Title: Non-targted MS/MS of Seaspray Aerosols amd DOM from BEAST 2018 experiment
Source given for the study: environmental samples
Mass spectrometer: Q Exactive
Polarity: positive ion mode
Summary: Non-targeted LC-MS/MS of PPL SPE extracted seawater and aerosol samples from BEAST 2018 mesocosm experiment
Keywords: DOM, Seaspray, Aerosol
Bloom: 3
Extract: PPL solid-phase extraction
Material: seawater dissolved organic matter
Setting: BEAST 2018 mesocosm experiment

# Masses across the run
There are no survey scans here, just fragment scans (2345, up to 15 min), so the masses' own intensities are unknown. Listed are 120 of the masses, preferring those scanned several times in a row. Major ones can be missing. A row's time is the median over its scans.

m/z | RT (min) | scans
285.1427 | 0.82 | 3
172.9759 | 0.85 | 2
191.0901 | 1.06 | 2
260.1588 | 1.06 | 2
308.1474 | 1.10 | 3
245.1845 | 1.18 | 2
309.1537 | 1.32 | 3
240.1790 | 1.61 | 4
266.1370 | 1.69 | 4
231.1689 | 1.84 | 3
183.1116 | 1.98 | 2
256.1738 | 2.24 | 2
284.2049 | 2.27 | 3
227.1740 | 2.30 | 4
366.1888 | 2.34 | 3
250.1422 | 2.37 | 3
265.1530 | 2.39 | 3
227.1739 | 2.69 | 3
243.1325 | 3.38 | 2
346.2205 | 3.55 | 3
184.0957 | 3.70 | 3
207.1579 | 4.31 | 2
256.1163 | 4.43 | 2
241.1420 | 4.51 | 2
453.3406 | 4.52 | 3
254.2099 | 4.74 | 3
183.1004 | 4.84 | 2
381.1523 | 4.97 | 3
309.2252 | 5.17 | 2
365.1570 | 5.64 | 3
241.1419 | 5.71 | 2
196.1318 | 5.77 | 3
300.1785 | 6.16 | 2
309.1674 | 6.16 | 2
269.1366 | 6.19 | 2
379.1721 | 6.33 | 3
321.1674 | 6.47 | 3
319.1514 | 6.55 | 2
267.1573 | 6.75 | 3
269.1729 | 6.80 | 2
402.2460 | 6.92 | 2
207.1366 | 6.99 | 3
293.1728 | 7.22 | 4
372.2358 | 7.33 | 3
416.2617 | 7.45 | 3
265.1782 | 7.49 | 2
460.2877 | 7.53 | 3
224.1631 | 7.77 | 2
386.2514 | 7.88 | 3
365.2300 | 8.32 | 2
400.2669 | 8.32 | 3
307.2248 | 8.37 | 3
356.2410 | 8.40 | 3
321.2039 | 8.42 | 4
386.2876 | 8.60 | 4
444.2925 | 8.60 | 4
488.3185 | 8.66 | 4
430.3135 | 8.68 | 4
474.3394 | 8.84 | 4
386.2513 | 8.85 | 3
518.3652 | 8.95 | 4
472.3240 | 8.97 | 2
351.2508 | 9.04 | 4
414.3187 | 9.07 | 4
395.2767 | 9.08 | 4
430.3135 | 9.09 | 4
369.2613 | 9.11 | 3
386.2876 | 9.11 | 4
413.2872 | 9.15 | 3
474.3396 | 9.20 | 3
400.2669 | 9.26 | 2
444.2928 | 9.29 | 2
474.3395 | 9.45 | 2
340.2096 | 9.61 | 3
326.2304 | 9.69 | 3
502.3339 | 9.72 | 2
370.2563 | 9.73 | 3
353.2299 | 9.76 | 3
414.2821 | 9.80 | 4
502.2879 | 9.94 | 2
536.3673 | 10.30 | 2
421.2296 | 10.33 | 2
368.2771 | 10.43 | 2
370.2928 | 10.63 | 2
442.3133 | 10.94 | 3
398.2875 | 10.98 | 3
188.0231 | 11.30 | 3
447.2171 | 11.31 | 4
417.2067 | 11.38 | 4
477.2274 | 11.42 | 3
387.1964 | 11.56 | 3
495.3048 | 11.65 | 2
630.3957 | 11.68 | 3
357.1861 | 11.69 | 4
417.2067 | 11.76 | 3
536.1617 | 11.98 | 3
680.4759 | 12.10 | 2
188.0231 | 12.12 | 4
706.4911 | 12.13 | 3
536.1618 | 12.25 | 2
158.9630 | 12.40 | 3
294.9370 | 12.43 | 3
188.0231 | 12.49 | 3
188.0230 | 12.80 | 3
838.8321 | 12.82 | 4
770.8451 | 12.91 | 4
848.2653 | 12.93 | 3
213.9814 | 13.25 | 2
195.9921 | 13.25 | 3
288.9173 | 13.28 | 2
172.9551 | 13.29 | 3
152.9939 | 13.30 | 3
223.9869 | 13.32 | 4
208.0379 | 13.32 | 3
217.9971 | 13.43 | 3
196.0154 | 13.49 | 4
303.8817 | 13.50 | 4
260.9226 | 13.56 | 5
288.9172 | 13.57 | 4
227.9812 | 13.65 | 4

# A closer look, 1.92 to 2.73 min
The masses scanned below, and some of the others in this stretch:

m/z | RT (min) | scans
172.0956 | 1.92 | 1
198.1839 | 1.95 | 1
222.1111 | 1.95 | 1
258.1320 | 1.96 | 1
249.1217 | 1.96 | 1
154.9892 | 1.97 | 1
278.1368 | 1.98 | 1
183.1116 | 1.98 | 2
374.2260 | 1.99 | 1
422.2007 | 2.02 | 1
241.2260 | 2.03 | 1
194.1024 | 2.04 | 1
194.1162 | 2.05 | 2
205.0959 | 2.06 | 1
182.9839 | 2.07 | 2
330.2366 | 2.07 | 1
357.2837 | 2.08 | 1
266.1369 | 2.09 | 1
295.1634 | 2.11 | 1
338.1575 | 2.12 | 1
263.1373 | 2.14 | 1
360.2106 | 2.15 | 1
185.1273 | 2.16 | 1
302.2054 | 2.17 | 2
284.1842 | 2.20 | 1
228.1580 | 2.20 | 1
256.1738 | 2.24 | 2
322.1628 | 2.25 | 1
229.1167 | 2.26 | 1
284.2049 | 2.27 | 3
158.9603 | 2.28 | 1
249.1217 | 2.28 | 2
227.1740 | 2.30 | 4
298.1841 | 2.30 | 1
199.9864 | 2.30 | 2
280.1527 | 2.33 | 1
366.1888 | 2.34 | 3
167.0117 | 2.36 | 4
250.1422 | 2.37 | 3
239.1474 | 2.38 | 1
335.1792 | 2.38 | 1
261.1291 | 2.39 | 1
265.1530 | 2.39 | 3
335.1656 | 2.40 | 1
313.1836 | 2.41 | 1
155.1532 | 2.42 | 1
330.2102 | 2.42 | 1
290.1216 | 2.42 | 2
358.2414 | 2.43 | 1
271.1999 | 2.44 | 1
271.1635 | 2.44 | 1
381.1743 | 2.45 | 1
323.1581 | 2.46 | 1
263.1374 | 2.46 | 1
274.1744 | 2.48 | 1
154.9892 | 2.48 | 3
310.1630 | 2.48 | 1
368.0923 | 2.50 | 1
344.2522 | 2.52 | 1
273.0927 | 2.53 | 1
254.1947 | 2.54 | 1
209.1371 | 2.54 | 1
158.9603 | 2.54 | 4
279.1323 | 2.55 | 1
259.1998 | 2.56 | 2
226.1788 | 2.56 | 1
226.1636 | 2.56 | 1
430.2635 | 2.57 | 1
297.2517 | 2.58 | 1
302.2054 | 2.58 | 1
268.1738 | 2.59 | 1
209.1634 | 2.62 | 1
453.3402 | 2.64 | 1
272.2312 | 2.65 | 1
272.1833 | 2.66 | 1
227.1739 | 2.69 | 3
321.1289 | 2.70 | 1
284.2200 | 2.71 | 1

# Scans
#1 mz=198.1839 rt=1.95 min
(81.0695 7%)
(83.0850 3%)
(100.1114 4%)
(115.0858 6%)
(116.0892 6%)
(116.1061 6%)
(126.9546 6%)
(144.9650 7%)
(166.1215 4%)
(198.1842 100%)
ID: Assigned ions: 116.1061 C6H14NO+, 100.1114 C6H14N+, 83.0850 C6H11+, 81.0695 C6H9+. Likely formula C12H23NO ([M+H]+, ion C12H24NO+).

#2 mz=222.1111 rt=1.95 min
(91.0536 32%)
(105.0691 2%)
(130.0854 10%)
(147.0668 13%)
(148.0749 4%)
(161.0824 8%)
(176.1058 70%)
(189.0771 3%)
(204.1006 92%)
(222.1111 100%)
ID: Assigned product ions: 204.1006 C12H14NO2+, 176.1058 C11H14NO+, 91.0536 C7H7+. Likely formula C12H15NO3 ([M+H]+, ion C12H16NO3+). Confidence 0.90.

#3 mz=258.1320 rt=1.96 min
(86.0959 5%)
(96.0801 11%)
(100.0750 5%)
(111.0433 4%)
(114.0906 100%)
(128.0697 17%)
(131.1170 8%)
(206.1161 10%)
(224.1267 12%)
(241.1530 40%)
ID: Precursor loses C6H10O5 to 96.0801. Tentative composition C12H20NO5+. This spectrum alone may not be enough to confirm it. Confidence 0.84.

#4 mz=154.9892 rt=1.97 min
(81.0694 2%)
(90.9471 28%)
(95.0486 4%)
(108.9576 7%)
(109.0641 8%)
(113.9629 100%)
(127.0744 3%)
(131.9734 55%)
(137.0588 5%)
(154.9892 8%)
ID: Reads as iron adduct ion (FeC4H7N2O+). Confidence 0.92.

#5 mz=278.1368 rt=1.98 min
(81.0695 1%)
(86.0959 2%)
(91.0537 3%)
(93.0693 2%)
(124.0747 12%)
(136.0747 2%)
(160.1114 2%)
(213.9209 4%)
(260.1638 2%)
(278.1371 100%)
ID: Fragments: 124.0747 C7H10NO+, 91.0537 C7H7+. Composition C15H20NO4+; not identified further. Confidence 1.00.

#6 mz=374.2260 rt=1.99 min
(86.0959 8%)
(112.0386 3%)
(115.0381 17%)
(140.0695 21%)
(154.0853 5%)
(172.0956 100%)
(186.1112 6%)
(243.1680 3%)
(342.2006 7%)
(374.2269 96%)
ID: Fragments: 172.0956 C8H14NO3+, 140.0695 C7H10NO2+, 115.0381 C5H7O3+. Likely formula C17H31N3O6 ([M+H]+, ion C17H32N3O6+). Confidence 1.00. Likely class: Carboxylic acids and derivatives.
Structure candidates for C17H31N3O6 [M+H]+, most likely first: COC(=O)CCC(=O)NCCCCNCCCNC(=O)CCC(=O)OC (in silico), p=0.21 | none of these, p=0.79

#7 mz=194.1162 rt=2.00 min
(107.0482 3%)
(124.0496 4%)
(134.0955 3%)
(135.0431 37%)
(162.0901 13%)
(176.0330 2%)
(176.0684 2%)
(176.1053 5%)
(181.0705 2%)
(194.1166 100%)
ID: Precursor loses H2O to 176.1053, CH4O to 162.0901, C3H9N to 135.0431. Fragment formulas: 176.1053 C11H14NO+, 162.0901 C10H12NO+, 135.0431 C8H7O2+, 134.0955 C9H12N+. Likely formula C11H15NO2 ([M+H]+, ion C11H16NO2+). Confidence 0.75.

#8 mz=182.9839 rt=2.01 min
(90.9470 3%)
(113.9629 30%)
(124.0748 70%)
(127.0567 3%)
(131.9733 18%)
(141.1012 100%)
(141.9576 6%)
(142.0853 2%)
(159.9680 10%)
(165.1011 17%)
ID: Reads as iron adduct ion (FeC5H7N2O2+). This scan alone may not settle the call. Confidence 0.89.

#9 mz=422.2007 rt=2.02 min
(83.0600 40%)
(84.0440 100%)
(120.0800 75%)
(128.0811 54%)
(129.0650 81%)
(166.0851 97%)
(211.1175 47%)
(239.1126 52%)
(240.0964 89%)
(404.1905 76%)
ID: Precursor loses H2O to 404.1905. Peaks explained: 404.1905 C19H26N5O5+, 240.0964 C10H14N3O4+, 166.0851 C9H12NO2+, 129.0650 C5H9N2O2+, 120.0800 C8H10N+, 84.0440 C4H6NO+. Likely Gln-Gln-Phe, NC(=O)CCC(N)C(=O)NC(CCC(N)=O)C(=O)NC(Cc1ccccc1)C(=O)O or a close isomer (C19H27N5O6, [M+H]+). Confidence 0.72.

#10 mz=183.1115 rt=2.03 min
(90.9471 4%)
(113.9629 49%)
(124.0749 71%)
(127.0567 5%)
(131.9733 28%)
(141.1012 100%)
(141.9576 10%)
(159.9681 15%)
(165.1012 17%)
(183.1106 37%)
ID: Precursor loses H2O to 165.1012, C2H2O to 141.1012. Peaks explained: 165.1012 C9H13N2O+, 141.1012 C7H13N2O+, 124.0749 C7H10NO+. Likely formula C9H14N2O2 ([M+H]+, ion C9H15N2O2+). Confidence 0.77.

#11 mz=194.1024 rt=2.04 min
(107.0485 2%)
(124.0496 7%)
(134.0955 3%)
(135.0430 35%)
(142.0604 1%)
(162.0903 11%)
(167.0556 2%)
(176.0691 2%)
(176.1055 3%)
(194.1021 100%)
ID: Tentative composition C8H12N5O+. This spectrum alone may not be enough to confirm it.

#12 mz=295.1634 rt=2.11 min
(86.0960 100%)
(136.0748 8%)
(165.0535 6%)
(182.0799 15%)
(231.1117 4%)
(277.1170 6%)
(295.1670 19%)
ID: Assigned product ions: 182.0799 C9H12NO3+, 165.0535 C9H9O3+, 136.0748 C8H10NO+, 86.0960 C5H12N+. [M+H]+ of C15H22N2O4; a weak lead is H-Leu-Tyr-OH, CC(C)CC(N)C(=O)NC(Cc1ccc(O)cc1)C(=O)O or something close to it. Confidence 0.55. Likely class: Carboxylic acids and derivatives.

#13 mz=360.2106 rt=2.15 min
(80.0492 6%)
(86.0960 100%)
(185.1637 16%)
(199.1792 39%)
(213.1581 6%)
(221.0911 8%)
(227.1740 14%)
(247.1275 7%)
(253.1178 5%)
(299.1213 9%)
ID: Fragments: 227.1740 C12H23N2O2+, 199.1792 C11H23N2O+, 185.1637 C10H21N2O+, 86.0960 C5H12N+. Likely formula C16H29N3O6 ([M+H]+, ion C16H30N3O6+). Confidence 0.95.
Structure candidates for C16H29N3O6 [M+H]+, most likely first: Ile-Ile-Asp, CCC(C)C(N)C(=O)NC(C(=O)NC(CC(=O)O)C(=O)O)C(C)CC, p=0.11 | Ile-Leu-Asp, CCC(C)C(N)C(=O)NC(CC(C)C)C(=O)NC(CC(=O)O)C(=O)O, p=0.09 | Leu-Ile-Asp, CCC(C)C(NC(=O)C(N)CC(C)C)C(=O)NC(CC(=O)O)C(=O)O, p=0.08 | Leu-Leu-Asp, CC(C)CC(N)C(=O)NC(CC(C)C)C(=O)NC(CC(=O)O)C(=O)O, p=0.06 | none of these, p=0.66

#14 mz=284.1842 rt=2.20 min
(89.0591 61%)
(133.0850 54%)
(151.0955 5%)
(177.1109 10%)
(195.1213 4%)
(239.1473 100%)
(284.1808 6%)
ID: Fragments with one fitting formula: 151.0955 C6H15O4+, 133.0850 C6H13O3+, 89.0591 C4H9O2+. Commonly read as 133.0850 (polyethylene glycol unit), 89.0591 (polyethylene glycol unit), though other structures fit. No formula scored well. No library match.

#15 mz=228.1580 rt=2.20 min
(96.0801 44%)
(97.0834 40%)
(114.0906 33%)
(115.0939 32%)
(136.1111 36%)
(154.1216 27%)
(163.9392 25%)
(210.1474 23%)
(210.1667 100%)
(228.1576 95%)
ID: Precursor loses H2O to 210.1474. Tentative composition C12H22NO3+. This spectrum alone may not be enough to confirm it.

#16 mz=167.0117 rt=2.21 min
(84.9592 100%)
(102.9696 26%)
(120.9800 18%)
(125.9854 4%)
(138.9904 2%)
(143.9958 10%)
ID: Reads as inorganic or metal-containing ion. Confidence 0.80.

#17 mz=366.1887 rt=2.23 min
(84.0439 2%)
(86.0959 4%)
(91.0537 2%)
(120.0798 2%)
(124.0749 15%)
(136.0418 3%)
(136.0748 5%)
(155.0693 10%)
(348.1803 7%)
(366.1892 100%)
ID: Assigned ions: 155.0693 C8H11O3+, 136.0748 C8H10NO+, 124.0749 C7H10NO+, 120.0798 C8H10N+, 86.0959 C5H12N+, 84.0439 C4H6NO+. Tentative composition C19H28NO6+. Confidence 0.75.

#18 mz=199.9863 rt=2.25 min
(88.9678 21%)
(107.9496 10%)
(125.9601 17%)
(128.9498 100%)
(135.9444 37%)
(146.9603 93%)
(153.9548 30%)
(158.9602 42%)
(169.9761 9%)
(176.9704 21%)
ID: Reads as inorganic or metal-containing ion. Confidence 0.80.

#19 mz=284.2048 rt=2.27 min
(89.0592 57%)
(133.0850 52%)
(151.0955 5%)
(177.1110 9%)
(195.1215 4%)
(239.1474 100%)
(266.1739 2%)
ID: Precursor loses C2H7N to 239.1474. Fragments: 239.1474 C10H23O6+, 133.0850 C6H13O3+, 89.0592 C4H9O2+. [M+NH4]+ of C12H26O6; best candidate, uncertain: 3,6,9,12,15-Pentaoxaheptadecan-1-ol, CCOCCOCCOCCOCCOCCO. Confidence 0.55. Likely class: Organooxygen compounds.
Structure candidates for C12H26O6 [M+NH4]+, most likely first: 3,6,9,12,15-Pentaoxaheptadecan-1-ol, CCOCCOCCOCCOCCOCCO, p=0.55 | none of these, p=0.45

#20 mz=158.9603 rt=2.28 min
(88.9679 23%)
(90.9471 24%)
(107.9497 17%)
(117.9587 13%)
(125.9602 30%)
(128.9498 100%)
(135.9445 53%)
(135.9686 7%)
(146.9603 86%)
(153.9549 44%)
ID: Reads as inorganic or metal-containing ion. Confidence 0.80.

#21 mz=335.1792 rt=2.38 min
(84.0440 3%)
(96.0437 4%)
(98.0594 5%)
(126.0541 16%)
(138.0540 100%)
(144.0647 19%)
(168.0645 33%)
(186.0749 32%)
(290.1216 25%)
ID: Precursor loses C2H7N to 290.1216. Assigned product ions: 168.0645 C8H10NO3+, 138.0540 C7H8NO2+. Tentative composition C14H27N2O7+. Confidence 0.77. Likely class: Organooxygen compounds.

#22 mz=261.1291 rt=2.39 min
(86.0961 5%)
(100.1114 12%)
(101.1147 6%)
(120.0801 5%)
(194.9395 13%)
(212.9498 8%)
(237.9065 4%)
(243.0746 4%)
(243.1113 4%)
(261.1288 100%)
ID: No formula scored well. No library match.

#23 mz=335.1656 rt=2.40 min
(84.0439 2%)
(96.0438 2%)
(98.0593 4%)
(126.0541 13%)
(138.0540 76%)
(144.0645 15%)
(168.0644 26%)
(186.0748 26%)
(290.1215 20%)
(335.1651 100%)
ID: Composition C13H28NaO8+; not identified further. Another ion of the same compound would help confirm this.

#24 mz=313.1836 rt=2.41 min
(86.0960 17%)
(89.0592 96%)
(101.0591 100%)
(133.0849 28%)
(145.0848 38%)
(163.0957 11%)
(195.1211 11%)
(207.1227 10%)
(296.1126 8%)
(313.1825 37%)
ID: Fragments with one fitting formula: 145.0848 C7H13O3+, 133.0849 C6H13O3+, 101.0591 C5H9O2+, 89.0592 C4H9O2+, 86.0960 C5H12N+. Commonly read as 133.0849 (polyethylene glycol unit), 89.0592 (polyethylene glycol unit), 86.0960 (leucine or isoleucine immonium), though other structures fit. No formula scored well. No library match.

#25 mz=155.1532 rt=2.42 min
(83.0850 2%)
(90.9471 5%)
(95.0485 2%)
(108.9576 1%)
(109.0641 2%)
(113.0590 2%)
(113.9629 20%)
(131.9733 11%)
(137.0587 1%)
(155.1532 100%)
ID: Fragments with one fitting formula: 83.0850 C6H11+. No formula scored well. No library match.

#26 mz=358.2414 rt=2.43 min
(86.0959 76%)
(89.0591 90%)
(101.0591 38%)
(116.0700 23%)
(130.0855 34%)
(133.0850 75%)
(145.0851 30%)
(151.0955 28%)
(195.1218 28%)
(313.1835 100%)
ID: Precursor loses C2H7N to 313.1835. Assigned ions: 313.1835 C13H29O8+, 133.0850 C6H13O3+, 89.0591 C4H9O2+. Tentative composition C15H36NO8+. Confidence 0.85.

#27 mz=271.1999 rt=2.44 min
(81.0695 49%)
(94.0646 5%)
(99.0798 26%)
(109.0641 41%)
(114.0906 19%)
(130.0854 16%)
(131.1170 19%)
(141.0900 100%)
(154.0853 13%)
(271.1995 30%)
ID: Assigned product ions: 141.0900 C8H13O2+, 109.0641 C7H9O+, 99.0798 C6H11O+, 81.0695 C6H9+. Likely formula C14H26N2O3 ([M+H]+, ion C14H27N2O3+). Confidence 0.87.

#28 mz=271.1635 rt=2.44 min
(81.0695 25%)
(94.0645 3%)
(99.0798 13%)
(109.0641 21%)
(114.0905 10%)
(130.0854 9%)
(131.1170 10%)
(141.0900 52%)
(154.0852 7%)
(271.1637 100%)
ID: Fragment formulas: 141.0900 C8H13O2+, 81.0695 C6H9+. Tentative composition C13H23N2O4+. Confidence 0.64.

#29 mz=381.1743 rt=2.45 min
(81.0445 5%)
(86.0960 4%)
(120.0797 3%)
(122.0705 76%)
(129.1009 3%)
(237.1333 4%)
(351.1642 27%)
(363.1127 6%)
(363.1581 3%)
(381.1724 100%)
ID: Precursor loses CH2O to 351.1642. Fragments with one fitting formula: 122.0705 C6H8N3+, 86.0960 C5H12N+, 81.0445 C4H5N2+. Tentative formulas, best first: C17H25N4O6+ 0.22. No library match.

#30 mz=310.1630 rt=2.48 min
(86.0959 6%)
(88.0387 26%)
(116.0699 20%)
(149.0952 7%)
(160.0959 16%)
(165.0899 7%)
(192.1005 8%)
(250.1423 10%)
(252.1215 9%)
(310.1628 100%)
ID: Precursor loses C2H4O2 to 250.1423. Assigned ions: 160.0959 C7H14NO3+, 116.0699 C5H10NO2+, 88.0387 C3H6NO2+. Tentative composition C16H24NO5+. Confidence 0.81.

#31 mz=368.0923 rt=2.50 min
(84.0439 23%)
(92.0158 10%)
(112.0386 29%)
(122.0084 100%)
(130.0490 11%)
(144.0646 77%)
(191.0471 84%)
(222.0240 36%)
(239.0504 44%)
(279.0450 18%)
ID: Precursor loses C5H7NO3 to 239.0504. Fragments: 191.0471 C6H11N2O3S+, 144.0646 C6H10NO3+. Likely formula C12H21N3O6S2 ([M+H]+, ion C12H22N3O6S2+). Confidence 0.76.

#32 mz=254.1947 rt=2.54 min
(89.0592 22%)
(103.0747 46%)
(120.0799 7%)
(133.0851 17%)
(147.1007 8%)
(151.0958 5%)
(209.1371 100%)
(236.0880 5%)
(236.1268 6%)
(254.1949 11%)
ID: Precursor loses C2H7N to 209.1371. Fragment formulas: 209.1371 C9H21O5+, 103.0747 C5H11O2+, 89.0592 C4H9O2+. Likely formula C11H24O5 ([M+NH4]+, ion C11H28NO5+). Confidence 0.82.

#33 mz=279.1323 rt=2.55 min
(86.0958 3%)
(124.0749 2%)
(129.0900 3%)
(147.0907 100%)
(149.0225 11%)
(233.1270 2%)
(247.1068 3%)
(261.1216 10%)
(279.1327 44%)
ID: Precursor loses C5H8O4 to 147.0907. Peaks explained: 261.1216 C14H17N2O3+, 149.0225 C8H5O3+, 147.0907 C9H11N2+. [M+H]+ of C14H18N2O4, probably alpha-ribazole, Cc1cc2ncn(C3OC(CO)C(O)C3O)c2cc1C. Confidence 0.80. Likely class: Nucleoside and nucleotide analogues.
Structure candidates for C14H18N2O4 [M+H]+, most likely first: alpha-ribazole, Cc1cc2ncn(C3OC(CO)C(O)C3O)c2cc1C, p=0.80 | none of these, p=0.20

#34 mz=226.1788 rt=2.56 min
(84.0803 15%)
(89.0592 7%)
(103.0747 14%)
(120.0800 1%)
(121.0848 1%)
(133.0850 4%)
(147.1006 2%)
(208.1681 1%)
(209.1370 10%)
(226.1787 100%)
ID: Assigned product ions: 120.0800 C8H10N+, 103.0747 C5H11O2+, 84.0803 C5H10N+. Tentative composition C13H24NO2+. Confidence 0.64.

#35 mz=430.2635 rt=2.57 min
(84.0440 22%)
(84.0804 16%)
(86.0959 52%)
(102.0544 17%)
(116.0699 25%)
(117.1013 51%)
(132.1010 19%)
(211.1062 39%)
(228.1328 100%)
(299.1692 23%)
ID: Peaks explained: 228.1328 C10H18N3O3+, 117.1013 C5H13N2O+, 86.0959 C5H12N+. Tentative composition C19H36N5O6+. Confidence 0.82.

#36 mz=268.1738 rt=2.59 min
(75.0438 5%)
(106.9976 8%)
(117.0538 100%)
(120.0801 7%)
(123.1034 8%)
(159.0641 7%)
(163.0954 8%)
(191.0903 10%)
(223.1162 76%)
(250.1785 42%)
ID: Precursor loses C2H7N to 223.1162. Tentative composition C11H26NO6+. Confidence 0.67.

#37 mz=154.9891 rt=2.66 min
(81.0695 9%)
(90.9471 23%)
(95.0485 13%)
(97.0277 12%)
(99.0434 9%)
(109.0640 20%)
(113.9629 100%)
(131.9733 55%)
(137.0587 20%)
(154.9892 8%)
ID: Reads as iron adduct ion (FeC4H7N2O+). Confidence 0.91.

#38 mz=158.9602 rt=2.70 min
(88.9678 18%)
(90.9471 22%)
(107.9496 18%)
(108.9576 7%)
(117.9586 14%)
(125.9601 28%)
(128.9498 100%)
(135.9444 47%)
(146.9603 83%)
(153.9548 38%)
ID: Reads as inorganic or metal-containing ion. Confidence 0.80.

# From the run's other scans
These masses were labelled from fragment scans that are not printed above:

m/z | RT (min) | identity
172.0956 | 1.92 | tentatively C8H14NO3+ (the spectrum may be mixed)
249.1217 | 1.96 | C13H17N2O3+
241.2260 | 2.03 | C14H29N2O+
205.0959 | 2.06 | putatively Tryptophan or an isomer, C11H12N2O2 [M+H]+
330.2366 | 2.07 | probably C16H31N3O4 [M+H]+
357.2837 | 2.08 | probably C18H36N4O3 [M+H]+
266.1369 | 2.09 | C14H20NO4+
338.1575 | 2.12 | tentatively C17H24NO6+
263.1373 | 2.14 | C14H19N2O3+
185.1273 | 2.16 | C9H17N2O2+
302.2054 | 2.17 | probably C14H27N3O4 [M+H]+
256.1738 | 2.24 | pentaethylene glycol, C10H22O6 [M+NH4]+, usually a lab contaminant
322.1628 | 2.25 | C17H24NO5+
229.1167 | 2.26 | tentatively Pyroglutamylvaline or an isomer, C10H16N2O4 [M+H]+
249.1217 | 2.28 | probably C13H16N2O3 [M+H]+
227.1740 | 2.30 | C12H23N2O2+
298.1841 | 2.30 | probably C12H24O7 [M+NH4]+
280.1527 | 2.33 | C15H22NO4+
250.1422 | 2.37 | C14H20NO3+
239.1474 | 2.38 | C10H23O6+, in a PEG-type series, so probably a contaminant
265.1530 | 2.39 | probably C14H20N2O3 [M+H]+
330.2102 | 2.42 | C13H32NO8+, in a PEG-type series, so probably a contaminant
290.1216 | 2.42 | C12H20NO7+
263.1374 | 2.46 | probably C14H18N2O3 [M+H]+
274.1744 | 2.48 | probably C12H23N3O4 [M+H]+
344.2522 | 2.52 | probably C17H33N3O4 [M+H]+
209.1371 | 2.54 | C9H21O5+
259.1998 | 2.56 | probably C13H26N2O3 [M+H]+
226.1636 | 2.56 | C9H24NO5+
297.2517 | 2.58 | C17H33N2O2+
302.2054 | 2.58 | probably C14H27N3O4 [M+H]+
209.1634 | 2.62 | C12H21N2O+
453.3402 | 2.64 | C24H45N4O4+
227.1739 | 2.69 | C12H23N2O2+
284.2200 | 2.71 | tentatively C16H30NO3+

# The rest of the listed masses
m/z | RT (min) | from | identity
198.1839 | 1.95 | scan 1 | probably C12H23NO [M+H]+
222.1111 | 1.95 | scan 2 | probably C12H15NO3 [M+H]+
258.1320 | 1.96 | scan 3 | tentatively C12H20NO5+
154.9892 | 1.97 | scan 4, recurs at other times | probably an iron adduct ion (perhaps background, or a peak's tail)
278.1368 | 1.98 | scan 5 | C15H20NO4+
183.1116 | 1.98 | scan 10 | probably C9H14N2O2 [M+H]+
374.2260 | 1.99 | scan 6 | probably C17H31N3O6 [M+H]+
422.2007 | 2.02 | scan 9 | likely Gln-Gln-Phe or an isomer, C19H27N5O6 [M+H]+
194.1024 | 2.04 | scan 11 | tentatively C8H12N5O+
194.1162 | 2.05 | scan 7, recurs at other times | probably C11H15NO2 [M+H]+ (perhaps background, or a peak's tail)
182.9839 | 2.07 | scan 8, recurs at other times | probably an iron adduct ion (perhaps background, or a peak's tail)
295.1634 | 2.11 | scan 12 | tentatively H-Leu-Tyr-OH or an isomer, C15H22N2O4 [M+H]+
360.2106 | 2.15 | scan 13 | probably C16H29N3O6 [M+H]+
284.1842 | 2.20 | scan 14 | unlabelled
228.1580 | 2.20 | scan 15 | tentatively C12H22NO3+
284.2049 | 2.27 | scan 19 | tentatively 3,6,9,12,15-Pentaoxaheptadecan-1-ol, C12H26O6 [M+NH4]+, usually a lab contaminant
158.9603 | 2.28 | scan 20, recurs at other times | probably an inorganic or metal-containing ion (perhaps background, or a peak's tail)
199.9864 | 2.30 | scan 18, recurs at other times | probably an inorganic or metal-containing ion (perhaps background, or a peak's tail)
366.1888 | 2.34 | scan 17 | tentatively C19H28NO6+
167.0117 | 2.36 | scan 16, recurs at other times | probably an inorganic or metal-containing ion (perhaps background, or a peak's tail)
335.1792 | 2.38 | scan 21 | tentatively C14H27N2O7+
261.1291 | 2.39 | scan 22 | unlabelled
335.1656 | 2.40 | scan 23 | probably C13H28NaO8+
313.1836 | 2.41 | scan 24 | unlabelled
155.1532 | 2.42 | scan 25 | unlabelled
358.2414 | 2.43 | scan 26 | tentatively C15H36NO8+
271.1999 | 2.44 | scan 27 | probably C14H26N2O3 [M+H]+
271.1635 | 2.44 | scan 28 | tentatively C13H23N2O4+
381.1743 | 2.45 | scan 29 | unlabelled
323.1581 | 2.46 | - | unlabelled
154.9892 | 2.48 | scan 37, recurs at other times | probably an iron adduct ion (perhaps background, or a peak's tail)
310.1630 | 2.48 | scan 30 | tentatively C16H24NO5+
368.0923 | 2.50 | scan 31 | probably C12H21N3O6S2 [M+H]+
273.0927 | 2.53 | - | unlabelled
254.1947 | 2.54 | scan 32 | probably C11H24O5 [M+NH4]+
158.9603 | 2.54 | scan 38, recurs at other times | probably an inorganic or metal-containing ion (perhaps background, or a peak's tail)
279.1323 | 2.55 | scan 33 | likely alpha-ribazole, C14H18N2O4 [M+H]+
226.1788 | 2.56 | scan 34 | tentatively C13H24NO2+
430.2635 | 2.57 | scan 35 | tentatively C19H36N5O6+
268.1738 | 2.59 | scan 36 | tentatively C11H26NO6+
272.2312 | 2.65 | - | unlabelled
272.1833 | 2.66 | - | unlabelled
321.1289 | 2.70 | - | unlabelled